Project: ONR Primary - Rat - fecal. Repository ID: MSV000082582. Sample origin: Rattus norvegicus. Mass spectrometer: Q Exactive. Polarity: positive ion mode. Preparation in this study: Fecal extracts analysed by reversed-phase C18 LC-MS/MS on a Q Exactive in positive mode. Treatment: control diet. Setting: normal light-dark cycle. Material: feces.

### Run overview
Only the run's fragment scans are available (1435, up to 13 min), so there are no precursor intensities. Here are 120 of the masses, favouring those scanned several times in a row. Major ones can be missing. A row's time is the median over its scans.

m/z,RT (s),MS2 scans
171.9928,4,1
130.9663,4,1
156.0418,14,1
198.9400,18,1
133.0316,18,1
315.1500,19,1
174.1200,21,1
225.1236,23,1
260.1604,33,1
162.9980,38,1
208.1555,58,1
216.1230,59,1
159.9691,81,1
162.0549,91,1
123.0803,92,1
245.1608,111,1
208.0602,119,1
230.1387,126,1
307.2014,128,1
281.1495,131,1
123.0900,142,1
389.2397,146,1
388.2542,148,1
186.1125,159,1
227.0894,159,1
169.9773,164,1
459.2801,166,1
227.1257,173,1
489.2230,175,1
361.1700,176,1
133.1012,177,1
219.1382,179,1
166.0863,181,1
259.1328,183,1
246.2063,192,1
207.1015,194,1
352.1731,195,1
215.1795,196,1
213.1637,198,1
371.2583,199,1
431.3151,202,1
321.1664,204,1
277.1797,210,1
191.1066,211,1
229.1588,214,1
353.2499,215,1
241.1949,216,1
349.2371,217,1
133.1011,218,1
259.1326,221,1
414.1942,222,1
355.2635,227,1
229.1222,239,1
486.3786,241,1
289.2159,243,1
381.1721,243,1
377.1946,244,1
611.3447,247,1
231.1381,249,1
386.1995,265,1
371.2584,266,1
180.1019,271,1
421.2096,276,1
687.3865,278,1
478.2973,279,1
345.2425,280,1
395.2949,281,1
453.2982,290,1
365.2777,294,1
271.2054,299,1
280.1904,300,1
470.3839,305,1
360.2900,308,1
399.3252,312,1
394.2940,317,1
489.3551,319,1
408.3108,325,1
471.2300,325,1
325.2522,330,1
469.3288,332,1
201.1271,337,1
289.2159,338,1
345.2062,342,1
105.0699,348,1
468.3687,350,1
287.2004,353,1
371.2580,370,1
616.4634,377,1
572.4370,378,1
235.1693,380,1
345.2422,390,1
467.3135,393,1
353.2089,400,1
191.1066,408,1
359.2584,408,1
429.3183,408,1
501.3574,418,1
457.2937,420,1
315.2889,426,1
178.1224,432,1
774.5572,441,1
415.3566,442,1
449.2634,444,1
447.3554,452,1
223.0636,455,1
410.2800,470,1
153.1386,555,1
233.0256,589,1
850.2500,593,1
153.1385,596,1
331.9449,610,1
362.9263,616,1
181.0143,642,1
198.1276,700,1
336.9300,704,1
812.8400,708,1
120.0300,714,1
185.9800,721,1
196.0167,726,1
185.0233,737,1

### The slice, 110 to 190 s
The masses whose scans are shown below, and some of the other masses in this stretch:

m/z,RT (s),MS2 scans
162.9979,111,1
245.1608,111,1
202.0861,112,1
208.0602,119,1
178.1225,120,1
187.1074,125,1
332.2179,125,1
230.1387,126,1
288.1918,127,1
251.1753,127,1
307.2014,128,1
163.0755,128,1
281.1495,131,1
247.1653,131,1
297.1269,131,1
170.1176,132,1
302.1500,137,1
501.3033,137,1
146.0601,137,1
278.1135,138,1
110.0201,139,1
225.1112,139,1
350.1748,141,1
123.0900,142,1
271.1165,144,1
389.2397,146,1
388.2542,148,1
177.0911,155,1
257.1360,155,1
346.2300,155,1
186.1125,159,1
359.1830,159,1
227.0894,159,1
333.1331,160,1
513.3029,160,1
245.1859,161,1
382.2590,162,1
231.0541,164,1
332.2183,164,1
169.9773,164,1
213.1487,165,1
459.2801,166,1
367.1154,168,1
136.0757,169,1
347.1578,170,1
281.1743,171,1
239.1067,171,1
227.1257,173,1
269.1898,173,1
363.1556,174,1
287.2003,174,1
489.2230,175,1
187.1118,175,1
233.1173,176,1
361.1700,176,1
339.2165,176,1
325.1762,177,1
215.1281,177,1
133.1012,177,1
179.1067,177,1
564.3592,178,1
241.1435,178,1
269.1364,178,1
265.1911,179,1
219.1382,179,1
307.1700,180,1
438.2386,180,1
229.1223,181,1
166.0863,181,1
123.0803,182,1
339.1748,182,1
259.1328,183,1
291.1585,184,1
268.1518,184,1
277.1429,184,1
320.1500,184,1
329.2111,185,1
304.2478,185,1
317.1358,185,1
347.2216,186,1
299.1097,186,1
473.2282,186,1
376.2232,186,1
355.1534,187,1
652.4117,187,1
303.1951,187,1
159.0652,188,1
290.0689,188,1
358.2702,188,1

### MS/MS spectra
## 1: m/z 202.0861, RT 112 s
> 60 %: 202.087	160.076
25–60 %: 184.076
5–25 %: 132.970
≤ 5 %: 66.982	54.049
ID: Assigned product ions: 184.076 C12H10NO+, 160.076 C10H10NO+. Formula only (level 4): C12H11NO2, [M+H]+.

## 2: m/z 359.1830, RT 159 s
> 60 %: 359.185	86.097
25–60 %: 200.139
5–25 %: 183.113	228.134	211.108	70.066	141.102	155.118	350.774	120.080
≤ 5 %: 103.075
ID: Fragments with one fitting formula: 120.080 C8H10N+, 86.097 C5H12N+, 70.066 C4H8N+. Commonly read as 86.097 (leucine or isoleucine immonium), though other structures fit.

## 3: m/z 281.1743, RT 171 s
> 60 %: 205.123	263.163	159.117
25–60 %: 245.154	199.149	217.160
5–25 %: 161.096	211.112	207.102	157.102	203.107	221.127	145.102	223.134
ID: Assigned product ions: 245.154 C16H21O2+, 205.123 C13H17O2+, 159.117 C12H15+. Likely formula C16H24O4 ([M+H]+, ion C16H25O4+).
Chance of each structure for C16H24O4 [M+H]+:
- CC1CCCC=CC2CC(O)CC2C(O)C=CC(=O)O1: 11%
- CC1CCC2C(C)C(=O)OC34CC23C1CCC(C)(O)O4: 11%
- not listed: 78%

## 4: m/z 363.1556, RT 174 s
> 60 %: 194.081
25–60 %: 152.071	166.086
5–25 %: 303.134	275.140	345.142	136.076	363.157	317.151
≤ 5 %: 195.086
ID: Peaks explained: 194.081 C10H12NO3+, 166.086 C9H12NO2+, 152.071 C8H10NO2+. Tentative composition C18H23N2O6+.

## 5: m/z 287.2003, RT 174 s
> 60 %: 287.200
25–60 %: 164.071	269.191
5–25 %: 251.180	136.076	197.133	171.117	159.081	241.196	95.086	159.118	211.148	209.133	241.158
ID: Fragment formulas: 269.191 C19H25O+, 251.180 C19H23+. The ion is C19H27O2+.
Chance of each structure for C19H28O3 [M+H-H2O]+:
- CC12CCC3C(=CC=C4CC(O)CC(O)C43C)C1CCC2O: 6%
- 11-Ketoandrosterone, CC12CC(=O)C3C(CCC4CC(O)CCC43C)C1CCC2=O: 4%
- CC12CCC3C(CC=C4C(O)CCCC43CO)C1CCC2=O: 4%
- 3beta-Hydroxy-5alpha-androstane-7,17-dione, CC12CCC3C(C(=O)CC4CC(O)CCC43C)C1CCC2=O: 4%
- not listed: 82%

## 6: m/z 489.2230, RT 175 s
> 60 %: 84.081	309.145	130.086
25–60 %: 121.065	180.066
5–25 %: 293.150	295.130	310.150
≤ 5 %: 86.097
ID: Tentative formulas, best first: C25H33N2O8+ 0.49. Fragments with one fitting formula: 121.065 C8H9O+, 84.081 C5H10N+. Commonly read as 84.081 (lysine or pipecolate immonium), though other structures fit.

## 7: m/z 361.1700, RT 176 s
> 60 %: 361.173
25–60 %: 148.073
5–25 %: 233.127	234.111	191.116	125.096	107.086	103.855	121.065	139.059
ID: Fragments with one fitting formula: 125.096 C8H13O+, 121.065 C8H9O+, 107.086 C8H11+.

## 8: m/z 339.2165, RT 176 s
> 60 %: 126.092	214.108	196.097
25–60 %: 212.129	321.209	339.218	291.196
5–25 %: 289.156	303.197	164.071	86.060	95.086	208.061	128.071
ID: Losses from the precursor: 2 H2O to 303.197. Fragments with one fitting formula: 128.071 C6H10NO2+, 126.092 C7H12NO+, 95.086 C7H11+, 86.060 C4H8NO+.

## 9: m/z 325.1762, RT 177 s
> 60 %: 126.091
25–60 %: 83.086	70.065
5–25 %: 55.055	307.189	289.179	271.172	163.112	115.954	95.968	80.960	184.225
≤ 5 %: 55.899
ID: Tentative composition C16H25N2O5+. Another ion of the same compound would help confirm this.

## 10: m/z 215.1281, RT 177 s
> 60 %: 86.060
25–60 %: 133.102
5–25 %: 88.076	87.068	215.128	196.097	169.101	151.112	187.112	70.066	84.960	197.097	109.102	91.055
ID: The ion is C11H19O4+. This scan alone may not settle the call. Some main peaks are unassigned, so the spectrum may be mixed.

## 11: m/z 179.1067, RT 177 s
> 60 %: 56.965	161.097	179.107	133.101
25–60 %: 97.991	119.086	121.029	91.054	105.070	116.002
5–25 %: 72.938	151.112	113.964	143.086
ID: The ion is C11H15O2+.
Chance of each structure:
- Loliolide, CC1(C)CC(O)CC2(C)OC(=O)C=C12 as [M+H-H2O]+: 21%
- 4a,7-dimethyl-6,8a-dihydro-5H-chromen-2-one, CC1=CC2OC(=O)C=CC2(C)CC1 as [M+H]+: 4%
- 9,9-dimethyl-5-oxatricyclo[6.1.1.02,6]dec-2-en-4-one, CC1(C)C2CC3OC(=O)C=C3C1C2 as [M+H]+: 3%
- not listed: 72%

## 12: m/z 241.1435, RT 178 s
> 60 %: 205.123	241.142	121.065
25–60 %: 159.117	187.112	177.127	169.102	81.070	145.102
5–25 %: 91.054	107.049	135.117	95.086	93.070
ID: Losses from the precursor: 2 H2O to 205.123, 3 H2O to 187.112, CH2O2 + H2O to 177.127, C6H10O4 to 95.086. Fragments with one fitting formula: 135.117 C10H15+, 121.065 C8H9O+, 107.049 C7H7O+, 91.054 C7H7+, 81.070 C6H9+. Commonly read as 91.054 (benzyl or tropylium), though other structures fit.

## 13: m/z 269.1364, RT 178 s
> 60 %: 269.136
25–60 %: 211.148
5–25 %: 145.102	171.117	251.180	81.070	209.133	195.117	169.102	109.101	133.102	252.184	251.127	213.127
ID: Tentative composition C12H22NaO5+. Another ion of the same compound would help confirm this.

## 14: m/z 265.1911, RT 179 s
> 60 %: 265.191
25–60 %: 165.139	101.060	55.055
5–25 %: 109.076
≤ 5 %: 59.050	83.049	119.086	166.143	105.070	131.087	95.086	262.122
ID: Peaks explained: 165.139 C10H17N2+, 109.076 C6H9N2+, 101.060 C5H9O2+, 83.049 C5H7O+, 59.050 C3H7O+, 55.055 C4H7+. Tentative composition C15H25N2O2+.

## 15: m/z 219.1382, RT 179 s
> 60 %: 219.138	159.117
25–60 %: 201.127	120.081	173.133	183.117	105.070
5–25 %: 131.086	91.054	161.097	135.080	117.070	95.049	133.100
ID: Losses from the precursor: H2O to 201.127, 2 H2O to 183.117, CH2O2 to 173.133, C2H4O2 to 159.117. Fragments with one fitting formula: 173.133 C13H17+, 159.117 C12H15+, 131.086 C10H11+, 105.070 C8H9+, 91.054 C7H7+. Commonly read as 91.054 (benzyl or tropylium), though other structures fit.

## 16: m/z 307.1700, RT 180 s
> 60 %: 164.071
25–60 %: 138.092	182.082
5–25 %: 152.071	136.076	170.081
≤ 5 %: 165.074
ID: Not annotated.

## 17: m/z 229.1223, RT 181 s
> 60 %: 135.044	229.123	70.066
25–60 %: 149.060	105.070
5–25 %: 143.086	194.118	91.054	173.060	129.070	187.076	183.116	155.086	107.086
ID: Losses from the precursor: C4H8 to 173.060. Fragments with one fitting formula: 143.086 C11H11+, 129.070 C10H9+, 105.070 C8H9+, 91.054 C7H7+, 70.066 C4H8N+. Commonly read as 91.054 (benzyl or tropylium), 70.066 (proline immonium), though other structures fit.

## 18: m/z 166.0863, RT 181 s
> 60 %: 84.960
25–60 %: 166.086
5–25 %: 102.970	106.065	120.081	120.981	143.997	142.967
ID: Fragment formulas: 120.081 C8H10N+, 106.065 C7H8N+. The ion is C9H12NO2+. Some main peaks are unassigned, so the spectrum may be mixed.

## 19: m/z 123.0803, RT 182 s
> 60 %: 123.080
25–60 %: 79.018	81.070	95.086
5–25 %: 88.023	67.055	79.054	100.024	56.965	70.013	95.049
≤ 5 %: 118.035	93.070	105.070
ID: Peaks explained: 95.086 C7H11+, 81.070 C6H9+, 79.018 C5H3O+. Likely formula C8H10O ([M+H]+, ion C8H11O+).

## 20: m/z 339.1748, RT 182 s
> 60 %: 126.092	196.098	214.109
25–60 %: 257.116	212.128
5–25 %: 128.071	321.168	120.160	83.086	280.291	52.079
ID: Tentative formulas, best first: C13H27N2O8+ 0.82. If right, neutral C13H26N2O8, [M+H]+. If C13H27N2O8+: peaks explained: 214.109 C10H16NO4+, 212.128 C11H18NO3+, 196.098 C10H14NO3+, 126.092 C7H12NO+.

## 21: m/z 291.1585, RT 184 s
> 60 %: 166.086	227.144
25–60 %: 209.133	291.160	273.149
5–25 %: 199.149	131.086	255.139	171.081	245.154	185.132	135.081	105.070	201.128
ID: Assigned product ions: 227.144 C16H19O+, 209.133 C16H17+. Tentative composition C17H23O4+.

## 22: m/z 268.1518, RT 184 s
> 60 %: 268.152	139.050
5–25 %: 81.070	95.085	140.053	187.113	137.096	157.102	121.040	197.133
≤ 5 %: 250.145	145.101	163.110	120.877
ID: The ion is C12H23NNaO4+. Another ion of the same compound would help confirm this.

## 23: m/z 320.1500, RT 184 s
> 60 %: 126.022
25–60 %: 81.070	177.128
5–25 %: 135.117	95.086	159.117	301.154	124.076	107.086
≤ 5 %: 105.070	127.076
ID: Fragments with one fitting formula: 159.117 C12H15+, 135.117 C10H15+, 124.076 C7H10NO+, 95.086 C7H11+, 81.070 C6H9+.

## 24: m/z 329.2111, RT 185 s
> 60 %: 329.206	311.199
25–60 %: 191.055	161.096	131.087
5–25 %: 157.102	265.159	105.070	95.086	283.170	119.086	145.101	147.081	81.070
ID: Losses from the precursor: C2H6O to 283.170. Fragments with one fitting formula: 157.102 C12H13+, 145.101 C11H13+, 119.086 C9H11+, 105.070 C8H9+, 95.086 C7H11+.

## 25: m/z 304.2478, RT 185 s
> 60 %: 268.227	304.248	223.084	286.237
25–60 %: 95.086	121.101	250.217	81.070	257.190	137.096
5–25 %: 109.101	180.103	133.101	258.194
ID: Fragments: 286.237 C16H32NO3+, 268.227 C16H30NO2+, 250.217 C16H28NO+, 121.101 C9H13+, 95.086 C7H11+, 81.070 C6H9+. Tentative composition C16H34NO4+.

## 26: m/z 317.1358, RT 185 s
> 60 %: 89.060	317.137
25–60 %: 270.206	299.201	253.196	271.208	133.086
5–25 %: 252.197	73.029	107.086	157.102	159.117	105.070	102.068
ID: The ion is C16H22NaO5+. This scan alone may not settle the call.

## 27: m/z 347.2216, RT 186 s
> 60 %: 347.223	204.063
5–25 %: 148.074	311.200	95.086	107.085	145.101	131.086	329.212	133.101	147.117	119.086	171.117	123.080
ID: Fragment formulas: 311.200 C21H27O2+, 107.085 C8H11+, 95.086 C7H11+. Likely formula C21H30O4 ([M+H]+, ion C21H31O4+).
Chance of each structure for C21H30O4 [M+H]+:
- CC12CCC(O)CC1=CCC1C2C(=O)CC2(C)C(C(=O)CO)CCC12: 9%
- CC12CCC(O)CC1=CCC1C2CCC2(C)C3C4COC12OC3CO4: 6%
- not listed: 85%

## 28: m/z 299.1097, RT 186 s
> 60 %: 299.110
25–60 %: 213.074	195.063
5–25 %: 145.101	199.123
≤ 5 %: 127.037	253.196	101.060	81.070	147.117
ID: Fragments: 213.074 C8H14NaO5+, 195.063 C8H12NaO4+, 145.101 C11H13+, 127.037 C4H8NaO3+, 101.060 C5H9O2+, 81.070 C6H9+. [M+Na]+ of C12H20O7; best candidate, uncertain: 3R-[3R-(3R-Hydroxybutyryloxy)-butyryloxy)buteric acid, CC(O)CC(=O)OC(C)CC(=O)OC(C)CC(=O)O.
Chance of each structure for C12H20O7 [M+Na]+:
- 3R-[3R-(3R-Hydroxybutyryloxy)-butyryloxy)buteric acid, CC(O)CC(=O)OC(C)CC(=O)OC(C)CC(=O)O: 64%
- not listed: 36%

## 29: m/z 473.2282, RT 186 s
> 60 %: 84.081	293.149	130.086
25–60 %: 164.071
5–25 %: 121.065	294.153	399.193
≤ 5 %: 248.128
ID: Tentative formulas, best first: C25H33N2O7+ 0.75. If C25H33N2O7+: assigned ions: 293.149 C15H21N2O4+, 130.086 C6H12NO2+, 84.081 C5H10N+.

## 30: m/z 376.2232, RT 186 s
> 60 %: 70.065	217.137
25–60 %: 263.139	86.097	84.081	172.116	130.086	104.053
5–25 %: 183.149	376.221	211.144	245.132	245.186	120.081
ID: Fragment formulas: 263.139 C14H19N2O3+, 70.065 C4H8N+. Likely formula C20H29N3O4 ([M+H]+, ion C20H30N3O4+).

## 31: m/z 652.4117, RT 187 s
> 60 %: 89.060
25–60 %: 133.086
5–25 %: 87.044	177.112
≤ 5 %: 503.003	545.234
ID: Fragments: 133.086 C6H13O3+, 89.060 C4H9O2+. [M+NH4]+ of C28H58O15, probably HO-PEG14-OH, OCCOCCOCCOCCOCCOCCOCCOCCOCCOCCOCCOCCOCCOCCO. Class: Organooxygen compounds.
Chance of each structure for C28H58O15 [M+NH4]+:
- HO-PEG14-OH, OCCOCCOCCOCCOCCOCCOCCOCCOCCOCCOCCOCCOCCOCCO: 84%
- not listed: 16%

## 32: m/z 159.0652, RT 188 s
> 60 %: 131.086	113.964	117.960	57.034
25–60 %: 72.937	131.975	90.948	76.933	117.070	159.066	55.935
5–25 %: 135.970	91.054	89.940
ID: Tentative composition C7H11O4+. This scan alone may not settle the call.

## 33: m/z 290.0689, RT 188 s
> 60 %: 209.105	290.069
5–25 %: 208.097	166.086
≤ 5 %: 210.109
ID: Tentative formulas, best first: C11H16NO6S+ 0.84. If right, neutral C11H15NO6S, [M+H]+. If C11H16NO6S+: fragment formulas: 208.097 C11H14NO3+, 166.086 C9H12NO2+.

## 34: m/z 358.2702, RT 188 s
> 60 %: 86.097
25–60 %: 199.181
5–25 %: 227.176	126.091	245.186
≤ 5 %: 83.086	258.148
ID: Fragments: 227.176 C12H23N2O2+, 199.181 C11H23N2O+, 126.091 C7H12NO+, 86.097 C5H12N+. Likely formula C18H35N3O4 ([M+H]+, ion C18H36N3O4+).
Chance of each structure for C18H35N3O4 [M+H]+:
- Leu-leu-leu, CC(C)CC(N)C(=O)NC(CC(C)C)C(=O)NC(CC(C)C)C(=O)O: 15%
- Ile-Ile-Ile, CCC(C)C(N)C(=O)NC(C(=O)NC(C(=O)O)C(C)CC)C(C)CC: 4%
- not listed: 81%

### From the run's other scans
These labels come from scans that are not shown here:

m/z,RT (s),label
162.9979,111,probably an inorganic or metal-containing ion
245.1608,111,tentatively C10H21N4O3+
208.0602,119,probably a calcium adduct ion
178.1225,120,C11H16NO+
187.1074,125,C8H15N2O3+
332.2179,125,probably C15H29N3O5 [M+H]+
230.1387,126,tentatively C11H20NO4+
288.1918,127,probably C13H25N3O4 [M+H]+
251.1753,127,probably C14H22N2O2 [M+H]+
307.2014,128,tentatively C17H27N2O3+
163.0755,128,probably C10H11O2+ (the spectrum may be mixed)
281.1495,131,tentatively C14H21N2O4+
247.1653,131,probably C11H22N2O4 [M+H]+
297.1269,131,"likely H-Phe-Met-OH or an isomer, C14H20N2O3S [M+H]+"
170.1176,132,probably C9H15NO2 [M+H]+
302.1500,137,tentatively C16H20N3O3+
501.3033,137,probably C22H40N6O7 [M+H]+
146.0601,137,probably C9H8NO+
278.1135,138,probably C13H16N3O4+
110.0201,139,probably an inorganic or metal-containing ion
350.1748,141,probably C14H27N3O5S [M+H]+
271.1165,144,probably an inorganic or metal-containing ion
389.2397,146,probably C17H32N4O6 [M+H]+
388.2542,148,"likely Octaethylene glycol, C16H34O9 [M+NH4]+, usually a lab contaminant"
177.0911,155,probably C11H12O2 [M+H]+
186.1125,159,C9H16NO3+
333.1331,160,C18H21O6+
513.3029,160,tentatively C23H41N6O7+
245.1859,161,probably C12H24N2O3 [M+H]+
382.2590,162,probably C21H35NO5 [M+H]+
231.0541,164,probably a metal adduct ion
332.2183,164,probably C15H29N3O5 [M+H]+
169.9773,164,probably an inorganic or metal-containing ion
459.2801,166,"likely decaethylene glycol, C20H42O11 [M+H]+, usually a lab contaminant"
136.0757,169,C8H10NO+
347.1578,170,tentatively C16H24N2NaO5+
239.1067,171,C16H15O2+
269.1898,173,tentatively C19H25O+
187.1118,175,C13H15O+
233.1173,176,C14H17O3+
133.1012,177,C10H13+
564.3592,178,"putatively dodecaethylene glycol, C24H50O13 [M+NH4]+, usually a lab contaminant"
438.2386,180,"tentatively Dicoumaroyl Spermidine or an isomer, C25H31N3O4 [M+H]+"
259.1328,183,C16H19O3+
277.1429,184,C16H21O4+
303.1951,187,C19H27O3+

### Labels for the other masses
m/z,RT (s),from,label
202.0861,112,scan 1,probably C12H11NO2 [M+H]+
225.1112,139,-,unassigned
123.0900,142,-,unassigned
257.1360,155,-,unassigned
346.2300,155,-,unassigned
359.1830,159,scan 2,unassigned
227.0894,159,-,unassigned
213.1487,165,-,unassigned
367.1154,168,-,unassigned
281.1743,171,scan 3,probably C16H24O4 [M+H]+
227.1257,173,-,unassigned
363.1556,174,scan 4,tentatively C18H23N2O6+
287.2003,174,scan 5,C19H27O2+
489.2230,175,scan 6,unassigned
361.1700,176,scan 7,unassigned
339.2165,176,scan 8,unassigned
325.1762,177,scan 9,tentatively C16H25N2O5+
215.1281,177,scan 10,probably C11H19O4+ (the spectrum may be mixed)
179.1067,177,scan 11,C11H15O2+
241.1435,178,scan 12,unassigned
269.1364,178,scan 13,tentatively C12H22NaO5+
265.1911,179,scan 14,tentatively C15H25N2O2+
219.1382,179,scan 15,unassigned
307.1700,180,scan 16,unassigned
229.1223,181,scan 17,unassigned
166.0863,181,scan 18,probably C9H12NO2+ (the spectrum may be mixed)
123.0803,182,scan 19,probably C8H10O [M+H]+
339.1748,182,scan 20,unassigned
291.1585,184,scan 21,tentatively C17H23O4+
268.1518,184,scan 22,probably C12H23NNaO4+
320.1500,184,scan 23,unassigned
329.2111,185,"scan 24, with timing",probably [M+H-H2O]+ of the molecule that gives 347.2216 (C21H30O4)
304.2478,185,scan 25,tentatively C16H34NO4+
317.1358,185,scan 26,probably C16H22NaO5+
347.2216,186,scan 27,probably C21H30O4 [M+H]+
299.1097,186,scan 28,"tentatively 3R-[3R-(3R-Hydroxybutyryloxy)-butyryloxy)buteric acid, C12H20O7 [M+Na]+"
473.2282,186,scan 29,unassigned
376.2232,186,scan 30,probably C20H29N3O4 [M+H]+
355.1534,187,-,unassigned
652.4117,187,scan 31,"likely HO-PEG14-OH, C28H58O15 [M+NH4]+, usually a lab contaminant"
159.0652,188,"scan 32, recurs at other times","tentatively C7H11O4+ (perhaps background, or a peak's tail)"
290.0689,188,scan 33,unassigned
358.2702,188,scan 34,probably C18H35N3O4 [M+H]+

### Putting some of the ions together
- At 186 s, 2 masses probably come from one molecule, C21H30O4: 347.2216 [M+H]+ and 329.2111 [M+H-H2O]+.